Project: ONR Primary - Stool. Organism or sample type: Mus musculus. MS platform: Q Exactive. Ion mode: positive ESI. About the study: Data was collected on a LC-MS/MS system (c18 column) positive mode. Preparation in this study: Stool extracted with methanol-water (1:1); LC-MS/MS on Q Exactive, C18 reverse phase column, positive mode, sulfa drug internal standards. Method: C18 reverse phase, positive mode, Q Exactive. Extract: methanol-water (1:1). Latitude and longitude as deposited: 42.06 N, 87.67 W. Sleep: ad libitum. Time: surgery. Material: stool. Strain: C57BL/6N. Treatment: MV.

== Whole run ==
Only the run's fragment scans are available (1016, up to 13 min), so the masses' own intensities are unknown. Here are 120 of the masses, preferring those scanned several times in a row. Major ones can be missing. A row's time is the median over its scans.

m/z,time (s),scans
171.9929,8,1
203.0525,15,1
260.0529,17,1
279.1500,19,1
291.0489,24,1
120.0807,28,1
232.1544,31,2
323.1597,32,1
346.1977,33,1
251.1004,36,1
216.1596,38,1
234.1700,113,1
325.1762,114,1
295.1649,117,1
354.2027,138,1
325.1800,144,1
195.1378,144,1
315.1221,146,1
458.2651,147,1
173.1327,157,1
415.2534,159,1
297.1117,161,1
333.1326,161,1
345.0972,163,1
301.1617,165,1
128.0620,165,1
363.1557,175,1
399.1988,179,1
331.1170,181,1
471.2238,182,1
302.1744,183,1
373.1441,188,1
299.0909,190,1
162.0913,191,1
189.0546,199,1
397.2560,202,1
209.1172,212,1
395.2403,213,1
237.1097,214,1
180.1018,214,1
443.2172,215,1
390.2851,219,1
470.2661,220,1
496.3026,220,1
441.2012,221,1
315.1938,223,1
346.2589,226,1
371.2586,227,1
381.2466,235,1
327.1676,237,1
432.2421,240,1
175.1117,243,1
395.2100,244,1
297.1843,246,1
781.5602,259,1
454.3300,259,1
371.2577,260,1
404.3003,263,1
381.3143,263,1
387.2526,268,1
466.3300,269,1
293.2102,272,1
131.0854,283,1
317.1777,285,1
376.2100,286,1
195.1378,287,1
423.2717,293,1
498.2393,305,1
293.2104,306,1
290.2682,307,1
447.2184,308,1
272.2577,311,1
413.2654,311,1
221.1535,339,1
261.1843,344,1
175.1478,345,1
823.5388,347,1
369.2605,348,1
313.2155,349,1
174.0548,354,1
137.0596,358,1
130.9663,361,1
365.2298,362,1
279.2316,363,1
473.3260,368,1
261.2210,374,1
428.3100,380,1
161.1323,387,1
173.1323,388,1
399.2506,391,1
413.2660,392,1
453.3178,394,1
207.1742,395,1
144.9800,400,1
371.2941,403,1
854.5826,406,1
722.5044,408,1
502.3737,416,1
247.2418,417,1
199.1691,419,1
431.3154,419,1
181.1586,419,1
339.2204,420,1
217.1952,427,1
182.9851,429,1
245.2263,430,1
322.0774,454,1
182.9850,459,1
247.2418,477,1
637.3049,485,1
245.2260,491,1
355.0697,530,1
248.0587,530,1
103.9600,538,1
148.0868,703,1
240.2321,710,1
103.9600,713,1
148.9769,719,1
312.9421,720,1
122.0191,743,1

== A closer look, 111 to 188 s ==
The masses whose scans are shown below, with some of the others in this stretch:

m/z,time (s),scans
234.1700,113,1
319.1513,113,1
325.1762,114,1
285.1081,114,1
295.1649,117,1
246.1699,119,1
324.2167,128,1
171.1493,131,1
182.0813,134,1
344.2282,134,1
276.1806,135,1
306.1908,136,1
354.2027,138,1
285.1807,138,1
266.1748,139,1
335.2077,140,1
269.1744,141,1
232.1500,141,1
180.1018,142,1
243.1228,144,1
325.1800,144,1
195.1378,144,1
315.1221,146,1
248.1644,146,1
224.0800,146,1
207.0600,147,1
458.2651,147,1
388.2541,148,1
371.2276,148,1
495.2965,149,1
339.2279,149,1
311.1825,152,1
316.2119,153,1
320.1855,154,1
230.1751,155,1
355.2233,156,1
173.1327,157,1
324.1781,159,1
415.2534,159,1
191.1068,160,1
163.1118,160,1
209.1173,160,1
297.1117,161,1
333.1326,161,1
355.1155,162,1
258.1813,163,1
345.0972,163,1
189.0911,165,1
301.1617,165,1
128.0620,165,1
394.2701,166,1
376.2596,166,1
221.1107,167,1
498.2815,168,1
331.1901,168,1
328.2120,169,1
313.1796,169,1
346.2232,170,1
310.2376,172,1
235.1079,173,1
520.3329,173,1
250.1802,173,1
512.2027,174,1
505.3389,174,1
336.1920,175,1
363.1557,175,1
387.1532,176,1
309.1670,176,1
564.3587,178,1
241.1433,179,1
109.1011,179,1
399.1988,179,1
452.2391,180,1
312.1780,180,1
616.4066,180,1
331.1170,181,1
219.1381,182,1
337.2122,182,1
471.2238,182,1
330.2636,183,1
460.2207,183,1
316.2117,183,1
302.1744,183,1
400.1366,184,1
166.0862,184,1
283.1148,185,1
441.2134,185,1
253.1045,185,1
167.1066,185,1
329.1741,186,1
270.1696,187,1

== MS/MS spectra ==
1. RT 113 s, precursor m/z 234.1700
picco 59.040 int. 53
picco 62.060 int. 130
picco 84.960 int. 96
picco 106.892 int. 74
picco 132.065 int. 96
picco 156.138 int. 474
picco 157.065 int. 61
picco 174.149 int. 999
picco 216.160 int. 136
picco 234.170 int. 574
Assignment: Likely formula C11H23NO4 ([M+H]+, ion C11H24NO4+).
Peaks:
  m/z 234.170 precursor
  m/z 216.160 C11H22NO3+ (H2O lost)
  m/z 174.149 C9H20NO2+ (C2H4O2 lost)
  m/z 156.138 C9H18NO+ (C2H6O3 lost)
  m/z 132.065 C5H10NO3+
  m/z 62.060 C2H8NO+
Ranked candidates for C11H23NO4 [M+H]+:
  CCCCCC(O)C(CC(=O)O)NCCO (in silico), p=0.10
  something else, p=0.90

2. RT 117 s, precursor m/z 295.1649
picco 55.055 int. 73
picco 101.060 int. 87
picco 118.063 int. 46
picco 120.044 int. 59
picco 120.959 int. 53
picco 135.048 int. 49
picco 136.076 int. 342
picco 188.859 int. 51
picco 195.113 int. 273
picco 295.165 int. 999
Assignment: The ion is C15H23N2O4+.
Peaks:
  m/z 295.165 precursor
  m/z 195.113 C10H15N2O2+
  m/z 136.076 C8H10NO+
  m/z 120.044 C7H6NO+
  m/z 101.060 C5H9O2+
  m/z 55.055 C4H7+

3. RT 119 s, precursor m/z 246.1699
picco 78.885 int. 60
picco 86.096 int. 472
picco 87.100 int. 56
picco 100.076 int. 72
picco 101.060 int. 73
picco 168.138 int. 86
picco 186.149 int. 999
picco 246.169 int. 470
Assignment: The ion is C12H24NO4+. Likely class: Carboxylic acids and derivatives.
Peaks:
  m/z 246.169 precursor
  m/z 186.149 C10H20NO2+ (C2H4O2 lost)
  m/z 168.138 C10H18NO+ (C2H6O3 lost)
  m/z 101.060 C5H9O2+
  m/z 100.076 C5H10NO+
  m/z 86.096 C5H12N+

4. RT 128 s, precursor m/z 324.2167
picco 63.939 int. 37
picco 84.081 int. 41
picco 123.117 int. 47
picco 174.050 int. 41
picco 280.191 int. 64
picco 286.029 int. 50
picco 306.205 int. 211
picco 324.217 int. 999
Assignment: Tentative composition C18H30NO4+.
Peaks:
  m/z 324.217 precursor
  m/z 306.205 C18H28NO3+ (H2O lost)
  m/z 280.191 C16H26NO3+ (C2H4O lost)
  m/z 123.117 C9H15+
  m/z 84.081 C5H10N+
Ranked candidates for C18H29NO4 [M+H]+:
  CCC(O)c1ccc(OCC(O)CN2CCCCC2)c(OC)c1, p=0.22
  something else, p=0.78

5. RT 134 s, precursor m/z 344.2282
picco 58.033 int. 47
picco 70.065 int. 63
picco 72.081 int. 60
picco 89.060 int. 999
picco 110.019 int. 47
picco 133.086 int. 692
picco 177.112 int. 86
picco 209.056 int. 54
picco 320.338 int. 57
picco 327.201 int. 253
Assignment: Best structure, with high confidence: heptaethylene glycol, OCCOCCOCCOCCOCCOCCOCCO (C14H30O8, [M+NH4]+). Likely class: Organooxygen compounds.
Peaks:
  m/z 327.201 C14H31O8+ (NH3 lost)
  m/z 177.112 C8H17O4+ (*CCOCCOCCOCCO)
  m/z 133.086 C6H13O3+ (*CCOCCOCCO)
  m/z 89.060 C4H9O2+ (*CCOCCO)
Ranked candidates for C14H30O8 [M+NH4]+:
  heptaethylene glycol, OCCOCCOCCOCCOCCOCCOCCO, p=0.94
  something else, p=0.06

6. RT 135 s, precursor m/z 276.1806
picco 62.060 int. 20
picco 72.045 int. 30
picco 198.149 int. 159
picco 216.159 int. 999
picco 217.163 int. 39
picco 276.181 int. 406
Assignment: Likely formula C13H25NO5 ([M+H]+, ion C13H26NO5+).
Peaks:
  m/z 276.181 precursor
  m/z 216.159 C11H22NO3+ (C2H4O2 lost)
  m/z 198.149 C11H20NO2+ (C2H6O3 lost)

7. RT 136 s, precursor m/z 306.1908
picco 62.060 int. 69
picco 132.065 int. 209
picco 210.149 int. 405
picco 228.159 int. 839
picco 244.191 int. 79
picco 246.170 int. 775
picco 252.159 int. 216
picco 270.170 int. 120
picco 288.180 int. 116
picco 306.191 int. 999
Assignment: Likely formula C14H27NO6 ([M+H]+, ion C14H28NO6+).
Peaks:
  m/z 306.191 precursor
  m/z 288.180 C14H26NO5+ (H2O lost)
  m/z 270.170 C14H24NO4+ (2 H2O lost)
  m/z 252.159 C14H22NO3+ (3 H2O lost)
  m/z 246.170 C12H24NO4+ (C2H4O2 lost)
  m/z 244.191 C13H26NO3+ (CH2O3 lost)
  m/z 228.159 C12H22NO3+ (C2H6O3 lost)
  m/z 210.149 C12H20NO2+
  m/z 132.065 C5H10NO3+
  m/z 62.060 C2H8NO+

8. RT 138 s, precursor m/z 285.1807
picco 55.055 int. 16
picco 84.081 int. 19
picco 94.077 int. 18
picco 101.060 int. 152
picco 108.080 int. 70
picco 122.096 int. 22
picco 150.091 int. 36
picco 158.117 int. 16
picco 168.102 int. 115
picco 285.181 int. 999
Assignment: Tentative composition C14H25N2O4+.
Peaks:
  m/z 285.181 precursor
  m/z 168.102 C9H14NO2+
  m/z 158.117 C8H16NO2+
  m/z 150.091 C9H12NO+
  m/z 122.096 C8H12N+
  m/z 108.080 C7H10N+
  m/z 101.060 C5H9O2+
  m/z 84.081 C5H10N+
  m/z 55.055 C4H7+
Ranked candidates for C14H24N2O4 [M+H]+:
  O=C(O)CCCCN=CCCC=NCCCCC(=O)O (in silico), p=0.13
  something else, p=0.87

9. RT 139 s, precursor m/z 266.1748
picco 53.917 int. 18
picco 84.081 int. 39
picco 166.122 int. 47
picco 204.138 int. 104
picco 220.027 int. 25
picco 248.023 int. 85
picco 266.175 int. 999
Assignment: The ion is C15H24NO3+.
Peaks:
  m/z 266.175 precursor
  m/z 204.138 C13H18NO+ (C2H6O2 lost)
  m/z 166.122 C10H16NO+
  m/z 84.081 C5H10N+

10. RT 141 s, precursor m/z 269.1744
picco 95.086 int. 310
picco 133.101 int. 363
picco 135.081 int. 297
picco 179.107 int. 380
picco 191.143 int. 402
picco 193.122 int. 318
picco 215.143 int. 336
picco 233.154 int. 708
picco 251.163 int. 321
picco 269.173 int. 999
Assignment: Likely formula C15H24O4 ([M+H]+, ion C15H25O4+).
Peaks:
  m/z 269.173 precursor
  m/z 251.163 C15H23O3+ (H2O lost)
  m/z 233.154 C15H21O2+ (2 H2O lost)
  m/z 215.143 C15H19O+ (3 H2O lost)
  m/z 193.122 C12H17O2+ (C3H8O2 lost)
  m/z 191.143 C13H19O+ (C2H6O3 lost)
  m/z 179.107 C11H15O2+ (C4H10O2 lost)
  m/z 135.081 C9H11O+
  m/z 133.101 C10H13+
  m/z 95.086 C7H11+
Ranked candidates for C15H24O4 [M+H]+:
  Deoxydihydro-artemisinin, CC1CCC2C(C)C(O)OC3OC4(C)CCC1C32O4, p=0.07
  CC1CCC2C(C)COC3OC4(C)CCC1C32OO4, p=0.03
  something else, p=0.90

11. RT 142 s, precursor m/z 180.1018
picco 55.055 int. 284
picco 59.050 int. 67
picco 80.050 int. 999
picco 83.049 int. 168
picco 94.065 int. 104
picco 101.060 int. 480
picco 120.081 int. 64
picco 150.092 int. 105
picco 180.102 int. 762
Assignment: The ion is C10H14NO2+.
Peaks:
  m/z 180.102 precursor
  m/z 150.092 C9H12NO+ (CH2O lost)
  m/z 120.081 C8H10N+ (C2H4O2 lost)
  m/z 101.060 C5H9O2+ (C5H5N lost)
  m/z 94.065 C6H8N+ (C4H6O2 lost)
  m/z 83.049 C5H7O+ (C5H7NO lost)
  m/z 80.050 C5H6N+
  m/z 59.050 C3H7O+
  m/z 55.055 C4H7+
Ranked candidates for C10H14NO2 [M]+:
  carboxybutylpyridinium, O=C(O)CCCC[n+]1ccccc1, p=0.29
  something else, p=0.71

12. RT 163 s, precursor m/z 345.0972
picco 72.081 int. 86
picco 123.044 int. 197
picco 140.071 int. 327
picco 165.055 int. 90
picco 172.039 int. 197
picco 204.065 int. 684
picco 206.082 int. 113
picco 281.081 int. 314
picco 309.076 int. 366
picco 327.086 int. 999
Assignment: Losses from the precursor: H2O to 327.086, 2 H2O to 309.076, CH2O2 + H2O to 281.081. By mass alone: 140.071 C7H10NO2+, 123.044 C7H7O2+, 72.081 C4H10N+. Tentative formulas, best first: C16H19ClN2NaO3+, score 0.17.

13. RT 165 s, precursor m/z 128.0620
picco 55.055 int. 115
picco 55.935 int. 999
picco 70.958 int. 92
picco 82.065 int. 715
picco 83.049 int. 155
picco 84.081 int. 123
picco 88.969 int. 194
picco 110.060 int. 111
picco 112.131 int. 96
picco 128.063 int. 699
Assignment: Likely inorganic or metal-containing ion. This scan alone may not settle the call.

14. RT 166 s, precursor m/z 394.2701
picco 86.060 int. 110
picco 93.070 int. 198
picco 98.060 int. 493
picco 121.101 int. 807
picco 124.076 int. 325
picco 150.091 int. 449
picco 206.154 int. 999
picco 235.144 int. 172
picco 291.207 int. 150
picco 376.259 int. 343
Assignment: Tentative composition C21H36N3O4+.
Peaks:
  m/z 376.259 C21H34N3O3+ (H2O lost)
  m/z 291.207 C17H27N2O2+
  m/z 235.144 C13H19N2O2+
  m/z 206.154 C13H20NO+
  m/z 150.091 C9H12NO+
  m/z 124.076 C7H10NO+
  m/z 121.101 C9H13+
  m/z 98.060 C5H8NO+
  m/z 93.070 C7H9+
  m/z 86.060 C4H8NO+

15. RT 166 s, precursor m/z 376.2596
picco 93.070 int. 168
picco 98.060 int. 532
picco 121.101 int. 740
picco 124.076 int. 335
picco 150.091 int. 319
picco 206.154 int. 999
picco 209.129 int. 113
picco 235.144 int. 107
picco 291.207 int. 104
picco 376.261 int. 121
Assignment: Tentative composition C21H34N3O3+. Another ion of the same compound would help confirm this.
Peaks:
  m/z 376.261 precursor
  m/z 291.207 C17H27N2O2+ (C4H7NO lost)
  m/z 235.144 C13H19N2O2+
  m/z 209.129 C11H17N2O2+
  m/z 206.154 C13H20NO+
  m/z 150.091 C9H12NO+
  m/z 124.076 C7H10NO+
  m/z 121.101 C9H13+
  m/z 98.060 C5H8NO+
  m/z 93.070 C7H9+

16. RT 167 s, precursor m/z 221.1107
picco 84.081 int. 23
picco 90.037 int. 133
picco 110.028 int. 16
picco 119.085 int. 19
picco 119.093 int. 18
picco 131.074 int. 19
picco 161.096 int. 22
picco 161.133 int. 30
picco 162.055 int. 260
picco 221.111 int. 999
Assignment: The ion is C12H17N2S+.

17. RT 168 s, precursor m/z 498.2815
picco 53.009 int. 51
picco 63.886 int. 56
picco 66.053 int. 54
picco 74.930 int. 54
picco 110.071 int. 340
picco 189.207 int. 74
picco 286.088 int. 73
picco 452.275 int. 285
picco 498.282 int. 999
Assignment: Tentative composition C24H40N3O8+. Likely class: Carboxylic acids and derivatives. This scan alone may not settle the call.
Peaks:
  m/z 498.282 precursor
  m/z 452.275 C23H38N3O6+ (CH2O2 lost)
  m/z 110.071 C5H8N3+

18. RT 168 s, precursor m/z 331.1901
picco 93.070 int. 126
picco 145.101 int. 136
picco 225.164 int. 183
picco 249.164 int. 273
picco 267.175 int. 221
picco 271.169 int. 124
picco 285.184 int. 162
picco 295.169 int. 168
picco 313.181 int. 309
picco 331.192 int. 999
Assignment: Losses from the precursor: H2O to 313.181, 2 H2O to 295.169, CH2O2 to 285.184, CH2O2 + H2O to 267.175. By mass alone: 145.101 C11H13+, 93.070 C7H9+.

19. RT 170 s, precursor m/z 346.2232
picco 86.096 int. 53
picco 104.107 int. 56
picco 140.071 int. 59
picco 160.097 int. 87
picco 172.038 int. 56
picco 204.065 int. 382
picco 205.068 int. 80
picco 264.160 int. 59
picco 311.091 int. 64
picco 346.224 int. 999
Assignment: Tentative composition C17H32NO6+. This scan alone may not settle the call.

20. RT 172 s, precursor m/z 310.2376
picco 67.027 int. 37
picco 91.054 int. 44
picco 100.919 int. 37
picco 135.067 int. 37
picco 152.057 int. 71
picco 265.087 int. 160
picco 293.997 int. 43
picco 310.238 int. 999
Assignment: The ion is C18H32NO3+. This scan alone may not settle the call.

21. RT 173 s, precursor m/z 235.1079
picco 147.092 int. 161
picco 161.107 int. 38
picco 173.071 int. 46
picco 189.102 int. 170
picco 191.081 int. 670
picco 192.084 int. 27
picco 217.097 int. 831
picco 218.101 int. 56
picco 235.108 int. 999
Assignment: [M+H]+ of C12H14N2O3; best candidate, uncertain: 4-(2-hydroxyethyl)-6,7-dimethyl-1H-quinoxaline-2,3-dione, Cc1cc2[nH]c(=O)c(=O)n(CCO)c2cc1C.
Peaks:
  m/z 235.108 precursor
  m/z 217.097 C12H13N2O2+ (H2O lost)
  m/z 191.081 C10H11N2O2+ (C2H4O lost)
  m/z 189.102 C11H13N2O+ (CH2O2 lost)
  m/z 173.071 C10H9N2O+ (C2H6O2 lost)
  m/z 161.107 C10H13N2+ (C2H2O3 lost)
  m/z 147.092 C9H11N2+ (C3H4O3 lost)
Ranked candidates for C12H14N2O3 [M+H]+:
  4-(2-hydroxyethyl)-6,7-dimethyl-1H-quinoxaline-2,3-dione, Cc1cc2[nH]c(=O)c(=O)n(CCO)c2cc1C, p=0.56
  something else, p=0.44

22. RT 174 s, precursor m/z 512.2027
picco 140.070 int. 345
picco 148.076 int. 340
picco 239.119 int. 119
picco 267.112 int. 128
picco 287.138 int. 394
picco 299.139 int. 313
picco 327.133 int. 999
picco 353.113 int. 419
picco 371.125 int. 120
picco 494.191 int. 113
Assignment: Tentative composition C26H30N3O8+.
Peaks:
  m/z 494.191 C26H28N3O7+ (H2O lost)
  m/z 371.125 C19H19N2O6+
  m/z 353.113 C19H17N2O5+
  m/z 327.133 C18H19N2O4+
  m/z 299.139 C17H19N2O3+
  m/z 287.138 C16H19N2O3+
  m/z 267.112 C16H15N2O2+
  m/z 239.119 C15H15N2O+
  m/z 148.076 C9H10NO+
  m/z 140.070 C7H10NO2+

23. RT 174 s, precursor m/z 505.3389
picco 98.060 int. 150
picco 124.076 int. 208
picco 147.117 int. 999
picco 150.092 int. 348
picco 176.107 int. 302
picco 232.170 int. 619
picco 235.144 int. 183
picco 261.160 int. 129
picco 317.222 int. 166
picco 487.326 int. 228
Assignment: By mass alone: 150.092 C9H12NO+, 147.117 C11H15+, 124.076 C7H10NO+, 98.060 C5H8NO+. Tentative formulas, best first: C27H45N4O5+, score 0.37.

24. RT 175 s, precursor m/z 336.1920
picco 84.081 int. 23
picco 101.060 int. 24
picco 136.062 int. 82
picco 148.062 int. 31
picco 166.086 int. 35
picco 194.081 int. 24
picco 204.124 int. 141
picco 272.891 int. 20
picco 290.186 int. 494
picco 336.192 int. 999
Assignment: Likely formula C17H25N3O4 ([M+H]+, ion C17H26N3O4+). This scan alone may not settle the call.
Peaks:
  m/z 336.192 precursor
  m/z 290.186 C16H24N3O2+ (CH2O2 lost)
  m/z 194.081 C10H12NO3+
  m/z 166.086 C9H12NO2+
  m/z 101.060 C5H9O2+
  m/z 84.081 C5H10N+
Ranked candidates for C17H25N3O4 [M+H]+:
  Ile-Gly-Phe, CCC(C)C(N)C(=O)NCC(=O)NC(Cc1ccccc1)C(=O)O, p=0.42
  Leu-Gly-Phe, CC(C)CC(N)C(=O)NCC(=O)NC(Cc1ccccc1)C(=O)O, p=0.11
  something else, p=0.47

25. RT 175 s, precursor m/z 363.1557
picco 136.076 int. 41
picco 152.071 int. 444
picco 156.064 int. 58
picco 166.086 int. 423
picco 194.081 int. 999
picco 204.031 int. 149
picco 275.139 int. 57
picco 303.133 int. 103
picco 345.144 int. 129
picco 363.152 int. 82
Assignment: Tentative composition C18H23N2O6+.
Peaks:
  m/z 363.152 precursor
  m/z 345.144 C18H21N2O5+ (H2O lost)
  m/z 303.133 C16H19N2O4+ (C2H4O2 lost)
  m/z 275.139 C15H19N2O3+ (C3H4O3 lost)
  m/z 194.081 C10H12NO3+
  m/z 166.086 C9H12NO2+
  m/z 152.071 C8H10NO2+
  m/z 136.076 C8H10NO+

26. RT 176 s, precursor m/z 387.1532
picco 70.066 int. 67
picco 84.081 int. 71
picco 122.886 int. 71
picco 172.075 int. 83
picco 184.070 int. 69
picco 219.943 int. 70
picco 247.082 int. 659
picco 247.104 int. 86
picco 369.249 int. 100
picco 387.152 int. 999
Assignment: By mass alone: 84.081 C5H10N+, 70.066 C4H8N+.

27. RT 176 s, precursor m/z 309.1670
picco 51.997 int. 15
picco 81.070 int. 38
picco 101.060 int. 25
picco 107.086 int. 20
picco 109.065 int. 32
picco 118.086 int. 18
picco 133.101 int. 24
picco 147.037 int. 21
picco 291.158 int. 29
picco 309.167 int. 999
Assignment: Likely formula C15H26O5 ([M+Na]+, ion C15H26NaO5+). This scan alone may not settle the call.
Peaks:
  m/z 309.167 precursor
  m/z 291.158 C15H24NaO4+ (H2O lost)
  m/z 133.101 C10H13+
  m/z 109.065 C7H9O+
  m/z 107.086 C8H11+
  m/z 101.060 C5H9O2+
  m/z 81.070 C6H9+

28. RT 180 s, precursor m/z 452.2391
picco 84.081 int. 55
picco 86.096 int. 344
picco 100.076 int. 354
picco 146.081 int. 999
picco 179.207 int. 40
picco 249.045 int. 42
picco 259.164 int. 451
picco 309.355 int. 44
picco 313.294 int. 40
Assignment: Likely formula C22H33N3O7 ([M+H]+, ion C22H34N3O7+). Likely class: Carboxylic acids and derivatives.
Peaks:
  m/z 259.164 C12H23N2O4+
  m/z 146.081 C6H12NO3+
  m/z 100.076 C5H10NO+
  m/z 86.096 C5H12N+
  m/z 84.081 C5H10N+

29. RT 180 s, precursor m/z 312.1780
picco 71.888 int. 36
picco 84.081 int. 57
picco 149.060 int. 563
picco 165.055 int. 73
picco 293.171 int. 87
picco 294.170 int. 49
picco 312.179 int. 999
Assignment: Tentative composition C14H27NNaO5+. Another ion of the same compound would help confirm this.
Peaks:
  m/z 312.179 precursor
  m/z 165.055 C9H9O3+
  m/z 149.060 C9H9O2+
  m/z 84.081 C5H10N+

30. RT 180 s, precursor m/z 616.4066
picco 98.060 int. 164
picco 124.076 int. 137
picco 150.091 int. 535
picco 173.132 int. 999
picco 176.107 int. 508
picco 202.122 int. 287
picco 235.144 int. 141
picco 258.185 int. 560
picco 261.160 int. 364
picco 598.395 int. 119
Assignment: Losses from the precursor: H2O to 598.395. By mass alone: 173.132 C13H17+, 150.091 C9H12NO+, 124.076 C7H10NO+, 98.060 C5H8NO+.

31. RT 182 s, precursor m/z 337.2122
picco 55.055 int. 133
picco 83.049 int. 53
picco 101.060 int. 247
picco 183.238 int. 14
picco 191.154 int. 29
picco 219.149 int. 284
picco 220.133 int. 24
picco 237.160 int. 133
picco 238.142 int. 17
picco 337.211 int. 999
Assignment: Tentative composition C18H29N2O4+. This scan alone may not settle the call.
Peaks:
  m/z 337.211 precursor
  m/z 237.160 C13H21N2O2+
  m/z 220.133 C13H18NO2+
  m/z 219.149 C13H19N2O+
  m/z 191.154 C12H19N2+
  m/z 101.060 C5H9O2+
  m/z 83.049 C5H7O+
  m/z 55.055 C4H7+

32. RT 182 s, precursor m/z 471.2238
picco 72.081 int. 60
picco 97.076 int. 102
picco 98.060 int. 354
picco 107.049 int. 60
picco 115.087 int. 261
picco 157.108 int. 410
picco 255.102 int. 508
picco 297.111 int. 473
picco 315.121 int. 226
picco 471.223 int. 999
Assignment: By mass alone: 157.108 C6H13N4O+, 115.087 C5H11N2O+, 107.049 C7H7O+, 98.060 C5H8NO+, 97.076 C5H9N2+, 72.081 C4H10N+. Tentative formulas, best first: C24H31N4O6+, score 0.18.

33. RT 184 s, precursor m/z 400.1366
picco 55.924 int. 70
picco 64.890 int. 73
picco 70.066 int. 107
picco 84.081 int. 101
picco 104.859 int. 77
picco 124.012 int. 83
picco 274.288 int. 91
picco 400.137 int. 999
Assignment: Tentative composition C21H22NO7+. This scan alone may not settle the call.

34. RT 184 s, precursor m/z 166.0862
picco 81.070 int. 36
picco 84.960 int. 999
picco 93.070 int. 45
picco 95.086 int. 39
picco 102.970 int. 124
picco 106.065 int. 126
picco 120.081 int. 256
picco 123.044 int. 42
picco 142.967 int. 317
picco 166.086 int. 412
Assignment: The ion is C9H12NO2+. Some main peaks are unassigned, so the spectrum may be mixed.

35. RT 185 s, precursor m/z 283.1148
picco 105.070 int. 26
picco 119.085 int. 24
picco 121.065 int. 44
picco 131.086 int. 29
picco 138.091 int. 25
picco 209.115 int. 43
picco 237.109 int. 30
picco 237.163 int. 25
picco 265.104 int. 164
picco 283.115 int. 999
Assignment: Likely formula C12H20O6 ([M+Na]+, ion C12H20NaO6+).
Peaks:
  m/z 283.115 precursor
  m/z 265.104 C12H18NaO5+ (H2O lost)
  m/z 237.109 C11H18NaO4+ (CH2O2 lost)
  m/z 209.115 C10H18NaO3+ (C2H2O3 lost)
  m/z 131.086 C10H11+
  m/z 121.065 C8H9O+
  m/z 119.085 C9H11+
  m/z 105.070 C8H9+

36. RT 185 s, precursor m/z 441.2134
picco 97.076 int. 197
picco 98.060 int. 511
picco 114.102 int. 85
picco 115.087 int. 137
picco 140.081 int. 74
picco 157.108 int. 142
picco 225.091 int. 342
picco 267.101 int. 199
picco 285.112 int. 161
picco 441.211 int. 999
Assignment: Likely formula C23H28N4O5 ([M+H]+, ion C23H29N4O5+).
Peaks:
  m/z 441.211 precursor
  m/z 285.112 C17H17O4+
  m/z 267.101 C17H15O3+
  m/z 225.091 C15H13O2+
  m/z 157.108 C6H13N4O+
  m/z 140.081 C6H10N3O+
  m/z 115.087 C5H11N2O+
  m/z 114.102 C5H12N3+
  m/z 98.060 C5H8NO+
  m/z 97.076 C5H9N2+
Ranked candidates for C23H28N4O5 [M+H]+:
  N=C(N)NCCCCNC(=O)C1c2cc(CCC(=O)O)ccc2OC1c1ccc(O)cc1 (in silico), p=0.13
  N=C(N)NCCCCNC(=O)C1C(c2ccc(O)cc2)C(C(=O)O)C1c1ccc(O)cc1 (in silico), p=0.03
  something else, p=0.84

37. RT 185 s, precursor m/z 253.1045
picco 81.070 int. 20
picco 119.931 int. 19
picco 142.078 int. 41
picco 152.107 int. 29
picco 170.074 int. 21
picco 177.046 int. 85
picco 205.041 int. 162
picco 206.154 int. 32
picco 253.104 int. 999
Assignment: Tentative composition C11H18NaO5+. Another ion of the same compound would help confirm this.

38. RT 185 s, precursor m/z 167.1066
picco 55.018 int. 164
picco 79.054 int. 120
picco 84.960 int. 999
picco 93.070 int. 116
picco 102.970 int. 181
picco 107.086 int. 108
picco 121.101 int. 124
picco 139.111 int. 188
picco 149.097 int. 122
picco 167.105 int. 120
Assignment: The ion is C10H15O2+.

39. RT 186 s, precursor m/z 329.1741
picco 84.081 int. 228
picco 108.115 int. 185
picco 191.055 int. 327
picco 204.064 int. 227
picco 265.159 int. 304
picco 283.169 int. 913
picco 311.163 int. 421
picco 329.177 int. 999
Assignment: Losses from the precursor: H2O to 311.163, CH2O2 to 283.169, CH2O2 + H2O to 265.159. By mass alone: 84.081 C5H10N+.

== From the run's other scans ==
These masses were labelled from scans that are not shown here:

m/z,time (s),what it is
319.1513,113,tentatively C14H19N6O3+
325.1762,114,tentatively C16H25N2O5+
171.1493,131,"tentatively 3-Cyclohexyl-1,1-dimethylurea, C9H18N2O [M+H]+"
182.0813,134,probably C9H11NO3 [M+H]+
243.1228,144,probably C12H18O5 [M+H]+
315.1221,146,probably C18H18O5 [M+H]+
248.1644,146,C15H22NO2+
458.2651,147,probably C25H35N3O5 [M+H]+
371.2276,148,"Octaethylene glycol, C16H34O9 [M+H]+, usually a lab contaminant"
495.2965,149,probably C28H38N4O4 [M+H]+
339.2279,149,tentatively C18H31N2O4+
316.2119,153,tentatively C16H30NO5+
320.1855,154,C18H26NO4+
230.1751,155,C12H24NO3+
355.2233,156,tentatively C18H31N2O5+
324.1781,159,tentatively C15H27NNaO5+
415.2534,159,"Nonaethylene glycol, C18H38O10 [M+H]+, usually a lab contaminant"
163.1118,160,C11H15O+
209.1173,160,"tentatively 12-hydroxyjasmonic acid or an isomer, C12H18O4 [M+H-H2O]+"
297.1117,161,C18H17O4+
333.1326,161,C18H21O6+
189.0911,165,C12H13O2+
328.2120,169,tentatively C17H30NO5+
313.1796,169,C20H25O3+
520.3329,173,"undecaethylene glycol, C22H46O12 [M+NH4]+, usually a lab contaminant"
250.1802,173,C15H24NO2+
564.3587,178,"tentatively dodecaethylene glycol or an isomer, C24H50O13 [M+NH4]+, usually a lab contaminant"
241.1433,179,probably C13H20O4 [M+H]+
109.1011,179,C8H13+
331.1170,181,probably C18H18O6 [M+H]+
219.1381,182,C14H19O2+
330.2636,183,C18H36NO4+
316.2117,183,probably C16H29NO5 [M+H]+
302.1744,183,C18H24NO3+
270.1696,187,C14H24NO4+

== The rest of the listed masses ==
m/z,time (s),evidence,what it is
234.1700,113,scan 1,probably C11H23NO4 [M+H]+
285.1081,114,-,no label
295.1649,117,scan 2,C15H23N2O4+
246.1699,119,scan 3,C12H24NO4+
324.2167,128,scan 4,tentatively C18H30NO4+
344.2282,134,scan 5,"heptaethylene glycol, C14H30O8 [M+NH4]+, usually a lab contaminant"
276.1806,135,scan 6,probably C13H25NO5 [M+H]+
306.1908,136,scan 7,probably C14H27NO6 [M+H]+
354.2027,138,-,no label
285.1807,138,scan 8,tentatively C14H25N2O4+
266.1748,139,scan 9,C15H24NO3+
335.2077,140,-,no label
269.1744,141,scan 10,probably C15H24O4 [M+H]+
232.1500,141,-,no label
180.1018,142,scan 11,C10H14NO2+
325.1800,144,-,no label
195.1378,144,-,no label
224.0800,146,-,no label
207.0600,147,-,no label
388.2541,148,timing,"probably [M+NH4]+ of the molecule that gives 371.2276 (Octaethylene glycol), usually a lab contaminant"
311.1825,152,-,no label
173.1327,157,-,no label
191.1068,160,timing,probably [M+H-2H2O]+ of the molecule that gives 209.1173 (tentatively 12-hydroxyjasmonic acid or an isomer)
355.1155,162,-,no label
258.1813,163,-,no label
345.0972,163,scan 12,no label
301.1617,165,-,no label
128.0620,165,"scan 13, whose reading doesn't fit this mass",no label
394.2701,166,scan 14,tentatively C21H36N3O4+
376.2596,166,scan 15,tentatively C21H34N3O3+
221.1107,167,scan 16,probably C12H17N2S+
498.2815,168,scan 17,tentatively C24H40N3O8+
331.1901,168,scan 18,no label
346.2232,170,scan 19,tentatively C17H32NO6+
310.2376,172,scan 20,probably C18H32NO3+
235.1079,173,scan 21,"tentatively 4-(2-hydroxyethyl)-6,7-dimethyl-1H-quinoxaline-2,3-dione, C12H14N2O3 [M+H]+"
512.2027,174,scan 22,tentatively C26H30N3O8+
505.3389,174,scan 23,no label
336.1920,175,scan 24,probably C17H25N3O4 [M+H]+
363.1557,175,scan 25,tentatively C18H23N2O6+
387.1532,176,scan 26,no label
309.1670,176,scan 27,probably C15H26O5 [M+Na]+
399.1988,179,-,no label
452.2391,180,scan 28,probably C22H33N3O7 [M+H]+
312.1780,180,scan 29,tentatively C14H27NNaO5+
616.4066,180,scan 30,no label
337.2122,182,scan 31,tentatively C18H29N2O4+
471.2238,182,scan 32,no label
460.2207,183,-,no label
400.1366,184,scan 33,tentatively C21H22NO7+
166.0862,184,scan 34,probably C9H12NO2+ (the spectrum may be mixed)
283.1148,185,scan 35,probably C12H20O6 [M+Na]+
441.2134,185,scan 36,probably C23H28N4O5 [M+H]+
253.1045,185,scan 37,tentatively C11H18NaO5+
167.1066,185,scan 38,probably C10H15O2+
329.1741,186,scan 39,no label

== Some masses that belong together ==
- At 148 s, 2 masses probably come from one molecule, Octaethylene glycol (C16H34O9), usually a lab contaminant: 371.2276 [M+H]+ and 388.2541 [M+NH4]+.
- At 160 s, 2 masses probably come from one molecule, tentatively 12-hydroxyjasmonic acid or an isomer (C12H18O4): 209.1173 [M+H-H2O]+ and 191.1068 [M+H-2H2O]+.